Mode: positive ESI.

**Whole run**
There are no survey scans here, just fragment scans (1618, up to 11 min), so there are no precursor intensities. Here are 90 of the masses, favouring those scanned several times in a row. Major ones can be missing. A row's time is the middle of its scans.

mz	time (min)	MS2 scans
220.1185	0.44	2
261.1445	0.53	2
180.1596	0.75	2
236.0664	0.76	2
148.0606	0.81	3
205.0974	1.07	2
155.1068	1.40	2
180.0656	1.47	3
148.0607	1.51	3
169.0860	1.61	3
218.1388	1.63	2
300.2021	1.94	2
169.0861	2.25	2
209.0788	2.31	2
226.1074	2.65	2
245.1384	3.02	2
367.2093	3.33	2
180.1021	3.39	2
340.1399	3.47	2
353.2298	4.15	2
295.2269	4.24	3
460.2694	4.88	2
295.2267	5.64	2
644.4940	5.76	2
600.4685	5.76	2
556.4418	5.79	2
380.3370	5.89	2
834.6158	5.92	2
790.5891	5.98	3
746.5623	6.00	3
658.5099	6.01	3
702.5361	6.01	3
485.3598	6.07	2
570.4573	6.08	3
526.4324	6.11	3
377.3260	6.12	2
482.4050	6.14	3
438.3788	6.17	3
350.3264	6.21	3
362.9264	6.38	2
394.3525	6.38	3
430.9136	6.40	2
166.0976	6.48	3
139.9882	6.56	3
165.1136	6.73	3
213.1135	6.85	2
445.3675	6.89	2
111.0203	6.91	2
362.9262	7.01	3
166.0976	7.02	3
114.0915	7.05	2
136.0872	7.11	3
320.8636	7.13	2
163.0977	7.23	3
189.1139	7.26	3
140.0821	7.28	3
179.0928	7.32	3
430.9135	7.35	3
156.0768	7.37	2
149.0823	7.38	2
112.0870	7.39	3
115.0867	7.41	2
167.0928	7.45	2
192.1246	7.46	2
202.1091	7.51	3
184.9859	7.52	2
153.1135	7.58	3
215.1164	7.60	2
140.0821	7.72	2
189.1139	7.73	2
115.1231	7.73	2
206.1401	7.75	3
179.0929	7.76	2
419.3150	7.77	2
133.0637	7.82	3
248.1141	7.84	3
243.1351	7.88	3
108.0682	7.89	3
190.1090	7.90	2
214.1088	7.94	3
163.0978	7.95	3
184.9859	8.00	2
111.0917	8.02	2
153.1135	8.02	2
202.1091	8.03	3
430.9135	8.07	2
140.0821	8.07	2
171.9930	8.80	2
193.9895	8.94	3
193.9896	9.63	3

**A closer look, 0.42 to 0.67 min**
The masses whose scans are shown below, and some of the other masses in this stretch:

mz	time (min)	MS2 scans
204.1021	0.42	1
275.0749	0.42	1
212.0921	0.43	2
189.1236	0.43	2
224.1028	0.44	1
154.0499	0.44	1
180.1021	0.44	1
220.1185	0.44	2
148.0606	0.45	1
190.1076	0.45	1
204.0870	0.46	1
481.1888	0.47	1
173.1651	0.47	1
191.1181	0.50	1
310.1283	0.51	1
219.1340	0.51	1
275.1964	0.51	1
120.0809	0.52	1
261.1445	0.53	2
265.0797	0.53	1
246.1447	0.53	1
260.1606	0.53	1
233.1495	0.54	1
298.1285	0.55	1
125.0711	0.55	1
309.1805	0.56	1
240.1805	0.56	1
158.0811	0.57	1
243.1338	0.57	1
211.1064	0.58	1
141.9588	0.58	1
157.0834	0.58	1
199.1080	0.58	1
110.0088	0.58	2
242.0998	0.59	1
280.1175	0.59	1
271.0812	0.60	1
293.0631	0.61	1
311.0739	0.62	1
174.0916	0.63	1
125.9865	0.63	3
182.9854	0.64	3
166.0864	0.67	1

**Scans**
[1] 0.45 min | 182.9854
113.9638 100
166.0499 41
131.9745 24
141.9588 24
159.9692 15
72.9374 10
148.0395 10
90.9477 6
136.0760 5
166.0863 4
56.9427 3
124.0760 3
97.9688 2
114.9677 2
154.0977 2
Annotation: Reads as inorganic or metal-containing ion. Confidence 0.80.

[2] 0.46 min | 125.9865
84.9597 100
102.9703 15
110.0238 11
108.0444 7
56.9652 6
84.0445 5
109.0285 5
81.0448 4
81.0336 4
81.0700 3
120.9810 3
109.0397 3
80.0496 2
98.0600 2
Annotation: Reads as calcium adduct ion (CaC3H4NO2+). Confidence 0.65.

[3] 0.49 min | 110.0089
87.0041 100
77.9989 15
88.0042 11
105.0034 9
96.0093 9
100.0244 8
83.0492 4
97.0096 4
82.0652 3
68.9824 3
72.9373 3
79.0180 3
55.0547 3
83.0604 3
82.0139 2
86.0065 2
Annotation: Reads as magnesium adduct ion (MgC3H4NO2+). Confidence 0.94.

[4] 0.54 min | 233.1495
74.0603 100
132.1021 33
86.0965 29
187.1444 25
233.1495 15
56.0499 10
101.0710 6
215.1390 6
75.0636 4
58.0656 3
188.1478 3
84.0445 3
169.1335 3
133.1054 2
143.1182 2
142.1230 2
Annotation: Ion C10H21N2O4+, likely [M+H]+ of C10H20N2O4; structure open. Confidence 0.99.
Peaks:
56.0499: C3H6N+
74.0603: C3H8NO+
86.0965: C5H12N+
101.0710: C4H9N2O+
132.1021: C6H14NO2+
187.1444: C9H19N2O2+ loss of CH2O2
215.1390: C10H19N2O3+ loss of H2O
233.1495: precursor

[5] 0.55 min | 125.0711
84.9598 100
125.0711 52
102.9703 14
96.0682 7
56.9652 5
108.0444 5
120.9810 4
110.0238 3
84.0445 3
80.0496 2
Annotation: Composition C6H9N2O+; not identified further. A better scan would help confirm this. Some main peaks are unassigned, so the spectrum may be mixed.

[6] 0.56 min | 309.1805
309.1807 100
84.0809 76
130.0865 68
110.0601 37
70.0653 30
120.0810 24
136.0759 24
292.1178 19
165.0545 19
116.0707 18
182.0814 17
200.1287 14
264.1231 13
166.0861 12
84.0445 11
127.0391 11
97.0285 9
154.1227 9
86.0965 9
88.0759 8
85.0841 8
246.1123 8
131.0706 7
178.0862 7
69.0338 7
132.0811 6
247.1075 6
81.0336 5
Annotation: Ion formula probably C16H25N2O4+. Confidence 0.81.
Peaks:
69.0338: C4H5O+
70.0653: C4H8N+
81.0336: C5H5O+
84.0445: C4H6NO+
84.0809: C5H10N+
86.0965: C5H12N+
88.0759: C4H10NO+
97.0285: C5H5O2+
110.0601: C6H8NO+
116.0707: C5H10NO2+
120.0810: C8H10N+
127.0391: C6H7O3+
130.0865: C6H12NO2+
131.0706: C6H11O3+
132.0811: C9H10N+
136.0759: C8H10NO+
154.1227: C9H16NO+
165.0545: C9H9O3+
166.0861: C9H12NO2+
178.0862: C10H12NO2+
182.0814: C9H12NO3+
200.1287: C10H18NO3+
246.1123: C14H16NO3+
247.1075: C13H15N2O3+
264.1231: C14H18NO4+ loss of C2H7N
309.1807: precursor

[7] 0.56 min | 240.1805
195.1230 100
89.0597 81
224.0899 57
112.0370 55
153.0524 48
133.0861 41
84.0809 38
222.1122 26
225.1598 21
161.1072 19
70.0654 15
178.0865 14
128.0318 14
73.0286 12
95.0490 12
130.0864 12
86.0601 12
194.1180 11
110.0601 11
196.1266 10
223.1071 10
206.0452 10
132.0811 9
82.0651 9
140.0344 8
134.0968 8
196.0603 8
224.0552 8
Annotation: Composition C10H26NO5+; not identified further. A better scan would help confirm this.

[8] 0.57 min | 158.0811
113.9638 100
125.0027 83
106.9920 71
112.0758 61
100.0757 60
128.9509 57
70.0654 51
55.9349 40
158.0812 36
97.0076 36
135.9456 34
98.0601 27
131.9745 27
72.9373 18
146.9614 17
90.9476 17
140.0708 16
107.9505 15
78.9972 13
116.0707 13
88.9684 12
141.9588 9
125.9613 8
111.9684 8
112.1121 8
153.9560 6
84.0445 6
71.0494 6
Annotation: Ion C7H12NO3+, likely [M+H]+ of C7H11NO3; structure open. Some main peaks are unassigned, so the spectrum may be mixed.

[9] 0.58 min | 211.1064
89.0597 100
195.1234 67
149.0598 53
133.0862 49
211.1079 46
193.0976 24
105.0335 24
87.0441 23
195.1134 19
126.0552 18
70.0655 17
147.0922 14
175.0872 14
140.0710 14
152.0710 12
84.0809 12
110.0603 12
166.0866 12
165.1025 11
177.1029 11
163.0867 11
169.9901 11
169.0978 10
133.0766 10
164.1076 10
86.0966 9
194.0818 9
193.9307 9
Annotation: Small ions: 169.0978 C8H13N2O2+, 166.0866 C9H12NO2+, 165.1025 C9H13N2O+, 164.1076 C10H14NO+, 152.0710 C8H10NO2+, 147.0922 C9H11N2+, 140.0710 C7H10NO2+, 133.0862 C6H13O3+, 133.0766 C8H9N2+, 126.0552 C6H8NO2+, 110.0603 C6H8NO+, 89.0597 C4H9O2+, 87.0441 C4H7O2+, 86.0966 C5H12N+, 84.0809 C5H10N+, 70.0655 C4H8N+. Often a marker: 133.0862 (polyethylene glycol unit), 89.0597 (polyethylene glycol unit), 70.0655 (proline immonium); isomers are possible.

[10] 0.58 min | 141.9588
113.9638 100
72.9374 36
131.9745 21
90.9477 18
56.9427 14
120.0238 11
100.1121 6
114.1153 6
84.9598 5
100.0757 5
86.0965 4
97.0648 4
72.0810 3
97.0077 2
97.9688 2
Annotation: Reads as inorganic or metal-containing ion. Confidence 0.80.

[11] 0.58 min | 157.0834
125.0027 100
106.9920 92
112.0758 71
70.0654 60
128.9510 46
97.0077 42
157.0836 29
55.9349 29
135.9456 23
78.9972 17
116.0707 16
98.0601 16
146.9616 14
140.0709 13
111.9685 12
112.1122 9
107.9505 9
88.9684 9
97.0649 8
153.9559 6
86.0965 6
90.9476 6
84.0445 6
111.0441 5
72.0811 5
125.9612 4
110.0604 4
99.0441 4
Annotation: Small ions: 116.0707 C5H10NO2+, 112.0758 C6H10NO+, 111.0441 C6H7O2+, 98.0601 C5H8NO+, 84.0445 C4H6NO+.

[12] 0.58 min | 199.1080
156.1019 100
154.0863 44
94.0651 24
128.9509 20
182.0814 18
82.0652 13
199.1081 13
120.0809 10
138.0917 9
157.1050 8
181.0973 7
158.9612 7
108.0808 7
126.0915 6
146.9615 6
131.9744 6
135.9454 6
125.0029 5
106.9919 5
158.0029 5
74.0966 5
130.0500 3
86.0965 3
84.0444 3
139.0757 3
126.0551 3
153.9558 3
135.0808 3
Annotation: Ion formula probably C9H15N2O3+. Confidence 0.81.
Peaks:
74.0966: C4H12N+
82.0652: C5H8N+
94.0651: C6H8N+
108.0808: C7H10N+ loss of C2H5NO3
120.0809: C8H10N+ loss of CH5NO3
126.0915: C7H12NO+ loss of C2H3NO2
138.0917: C8H12NO+ loss of CH3NO2
154.0863: C8H12NO2+ loss of CH3NO
156.1019: C8H14NO2+ loss of HNCO
181.0973: C9H13N2O2+ loss of H2O
182.0814: C9H12NO3+ loss of NH3
199.1081: precursor

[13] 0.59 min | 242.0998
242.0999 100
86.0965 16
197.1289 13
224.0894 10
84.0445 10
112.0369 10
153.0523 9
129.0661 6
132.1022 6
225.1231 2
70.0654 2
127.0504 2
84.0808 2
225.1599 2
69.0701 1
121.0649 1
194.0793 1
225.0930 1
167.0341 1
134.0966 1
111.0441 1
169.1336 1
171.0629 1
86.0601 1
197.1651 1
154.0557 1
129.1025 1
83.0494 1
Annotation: [M+Na]+ of C9H17NO5; best candidate, uncertain: pantothenic acid, CC(C)(CO)C(O)C(=O)NCCC(=O)O. Confidence 0.60.
Peaks:
69.0701: C5H9+
70.0654: C4H8N+
84.0445: C4H6NO+
84.0808: C5H10N+
86.0601: C4H8NO+
86.0965: C5H12N+
111.0441: C6H7O2+
112.0369: C3H7NNaO2+
121.0649: C8H9O+
132.1022: C6H14NO2+
153.0523: C6H10NaO3+ loss of C3H7NO2
171.0629: C6H12NaO4+ loss of C3H5NO
194.0793: C8H13NNaO3+ loss of CH4O2
224.0894: C9H15NNaO4+ loss of H2O
242.0999: precursor
Structure candidates for C9H17NO5 [M+Na]+, most likely first:
pantothenic acid, CC(C)(CO)C(O)C(=O)NCCC(=O)O, p=0.60
not listed, p=0.40

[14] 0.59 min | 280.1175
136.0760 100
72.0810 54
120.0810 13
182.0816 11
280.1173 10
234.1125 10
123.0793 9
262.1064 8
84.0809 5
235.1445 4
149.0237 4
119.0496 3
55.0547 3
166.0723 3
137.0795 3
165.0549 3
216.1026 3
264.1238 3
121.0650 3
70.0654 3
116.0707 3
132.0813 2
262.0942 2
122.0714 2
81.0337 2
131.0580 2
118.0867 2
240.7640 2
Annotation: Composition C14H18NO5+; not identified further. Confidence 0.99.
Peaks:
72.0810: C4H10N+
84.0809: C5H10N+
120.0810: C8H10N+
136.0760: C8H10NO+
149.0237: C8H5O3+
182.0816: C9H12NO3+ loss of C5H6O2
234.1125: C13H16NO3+ loss of CH2O2
280.1173: precursor

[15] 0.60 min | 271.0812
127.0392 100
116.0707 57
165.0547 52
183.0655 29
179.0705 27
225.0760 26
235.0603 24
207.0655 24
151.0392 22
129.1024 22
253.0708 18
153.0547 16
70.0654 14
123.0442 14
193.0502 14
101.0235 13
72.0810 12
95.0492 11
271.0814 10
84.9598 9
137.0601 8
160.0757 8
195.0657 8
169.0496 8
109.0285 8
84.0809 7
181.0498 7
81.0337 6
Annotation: Losses from the precursor: H2O to 253.0708, 2 H2O to 235.0603, CH2O2 to 225.0760, CH2O2 + H2O to 207.0655. Small ions: 169.0496 C8H9O4+, 153.0547 C8H9O3+, 137.0601 C8H9O2+, 127.0392 C6H7O3+, 123.0442 C7H7O2+, 116.0707 C5H10NO2+, 109.0285 C6H5O2+, 101.0235 C4H5O3+, 95.0492 C6H7O+, 84.0809 C5H10N+, 81.0337 C5H5O+, 70.0654 C4H8N+.

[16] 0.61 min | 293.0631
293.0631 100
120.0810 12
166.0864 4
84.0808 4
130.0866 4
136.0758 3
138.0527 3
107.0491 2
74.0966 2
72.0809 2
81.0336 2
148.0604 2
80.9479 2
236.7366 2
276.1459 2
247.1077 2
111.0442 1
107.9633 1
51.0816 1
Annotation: Small ions: 148.0604 C5H10NO4+, 130.0866 C6H12NO2+, 111.0442 C6H7O2+, 107.0491 C7H7O+, 84.0808 C5H10N+, 81.0336 C5H5O+, 74.0966 C4H12N+, 72.0809 C4H10N+. Often a marker: 84.0808 (lysine or pipecolate immonium); isomers are possible.

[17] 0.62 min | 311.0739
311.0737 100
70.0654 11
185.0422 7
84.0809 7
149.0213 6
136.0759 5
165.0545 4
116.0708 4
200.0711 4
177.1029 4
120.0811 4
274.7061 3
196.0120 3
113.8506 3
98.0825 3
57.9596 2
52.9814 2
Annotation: Losses from the precursor: C6H10O5 to 149.0213. Small ions: 136.0759 C8H10NO+, 120.0811 C8H10N+, 116.0708 C5H10NO2+, 84.0809 C5H10N+, 70.0654 C4H8N+. Often a marker: 136.0759 (tyrosine immonium), 120.0811 (phenylalanine immonium), 84.0809 (lysine or pipecolate immonium); isomers are possible.

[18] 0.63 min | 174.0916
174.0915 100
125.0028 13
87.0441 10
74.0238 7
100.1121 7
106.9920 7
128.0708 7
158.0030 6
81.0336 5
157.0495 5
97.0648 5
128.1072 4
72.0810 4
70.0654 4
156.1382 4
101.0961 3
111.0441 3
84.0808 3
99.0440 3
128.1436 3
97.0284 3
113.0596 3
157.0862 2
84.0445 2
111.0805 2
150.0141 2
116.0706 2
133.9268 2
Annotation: Ion formula probably C11H12NO+. A better scan would help confirm this.

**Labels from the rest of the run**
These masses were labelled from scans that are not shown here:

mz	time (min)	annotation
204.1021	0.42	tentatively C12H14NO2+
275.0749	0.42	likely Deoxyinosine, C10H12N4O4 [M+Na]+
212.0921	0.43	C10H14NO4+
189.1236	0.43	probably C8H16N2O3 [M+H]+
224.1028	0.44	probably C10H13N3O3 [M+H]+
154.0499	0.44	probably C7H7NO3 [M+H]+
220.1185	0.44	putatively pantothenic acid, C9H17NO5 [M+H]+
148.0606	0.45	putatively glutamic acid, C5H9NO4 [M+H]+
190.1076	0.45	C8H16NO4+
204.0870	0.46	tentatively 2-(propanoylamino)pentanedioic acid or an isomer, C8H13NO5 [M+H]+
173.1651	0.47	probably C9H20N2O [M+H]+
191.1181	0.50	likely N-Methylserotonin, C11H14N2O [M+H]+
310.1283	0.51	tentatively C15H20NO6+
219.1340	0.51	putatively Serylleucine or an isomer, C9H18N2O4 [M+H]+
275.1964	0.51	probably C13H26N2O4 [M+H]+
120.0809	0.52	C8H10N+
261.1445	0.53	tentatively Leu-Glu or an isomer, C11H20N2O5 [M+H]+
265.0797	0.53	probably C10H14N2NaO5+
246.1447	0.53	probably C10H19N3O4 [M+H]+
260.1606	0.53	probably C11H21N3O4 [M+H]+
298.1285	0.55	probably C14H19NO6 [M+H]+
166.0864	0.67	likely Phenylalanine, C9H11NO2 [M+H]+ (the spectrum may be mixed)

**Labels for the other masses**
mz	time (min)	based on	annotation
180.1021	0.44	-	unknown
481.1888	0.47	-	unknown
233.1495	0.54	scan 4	probably C10H20N2O4 [M+H]+
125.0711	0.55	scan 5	probably C6H9N2O+ (the spectrum may be mixed)
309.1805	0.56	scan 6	tentatively C16H25N2O4+
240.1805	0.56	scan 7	probably C10H26NO5+
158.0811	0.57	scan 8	probably C7H11NO3 [M+H]+ (the spectrum may be mixed)
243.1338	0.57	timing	probably [M+H-NH3]+ of the molecule that gives 260.1606 (C11H21N3O4)
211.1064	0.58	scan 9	unknown
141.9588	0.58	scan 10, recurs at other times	probably an inorganic or metal-containing ion (perhaps background, or a peak's tail)
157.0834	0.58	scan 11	unknown
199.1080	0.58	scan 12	tentatively C9H15N2O3+
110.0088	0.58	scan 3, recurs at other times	probably a magnesium adduct ion (perhaps background, or a peak's tail)
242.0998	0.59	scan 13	tentatively pantothenic acid, C9H17NO5 [M+Na]+
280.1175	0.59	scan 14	C14H18NO5+
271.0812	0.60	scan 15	unknown
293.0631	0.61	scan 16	unknown
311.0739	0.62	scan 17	unknown
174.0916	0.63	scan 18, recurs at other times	tentatively C11H12NO+ (perhaps background, or a peak's tail)
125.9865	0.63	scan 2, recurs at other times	probably a calcium adduct ion (perhaps background, or a peak's tail)
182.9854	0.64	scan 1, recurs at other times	probably an inorganic or metal-containing ion (perhaps background, or a peak's tail)

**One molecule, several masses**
- At 0.53 min, 2 masses probably come from one molecule, C11H21N3O4: 260.1606 [M+H]+ and 243.1338 [M+H-NH3]+.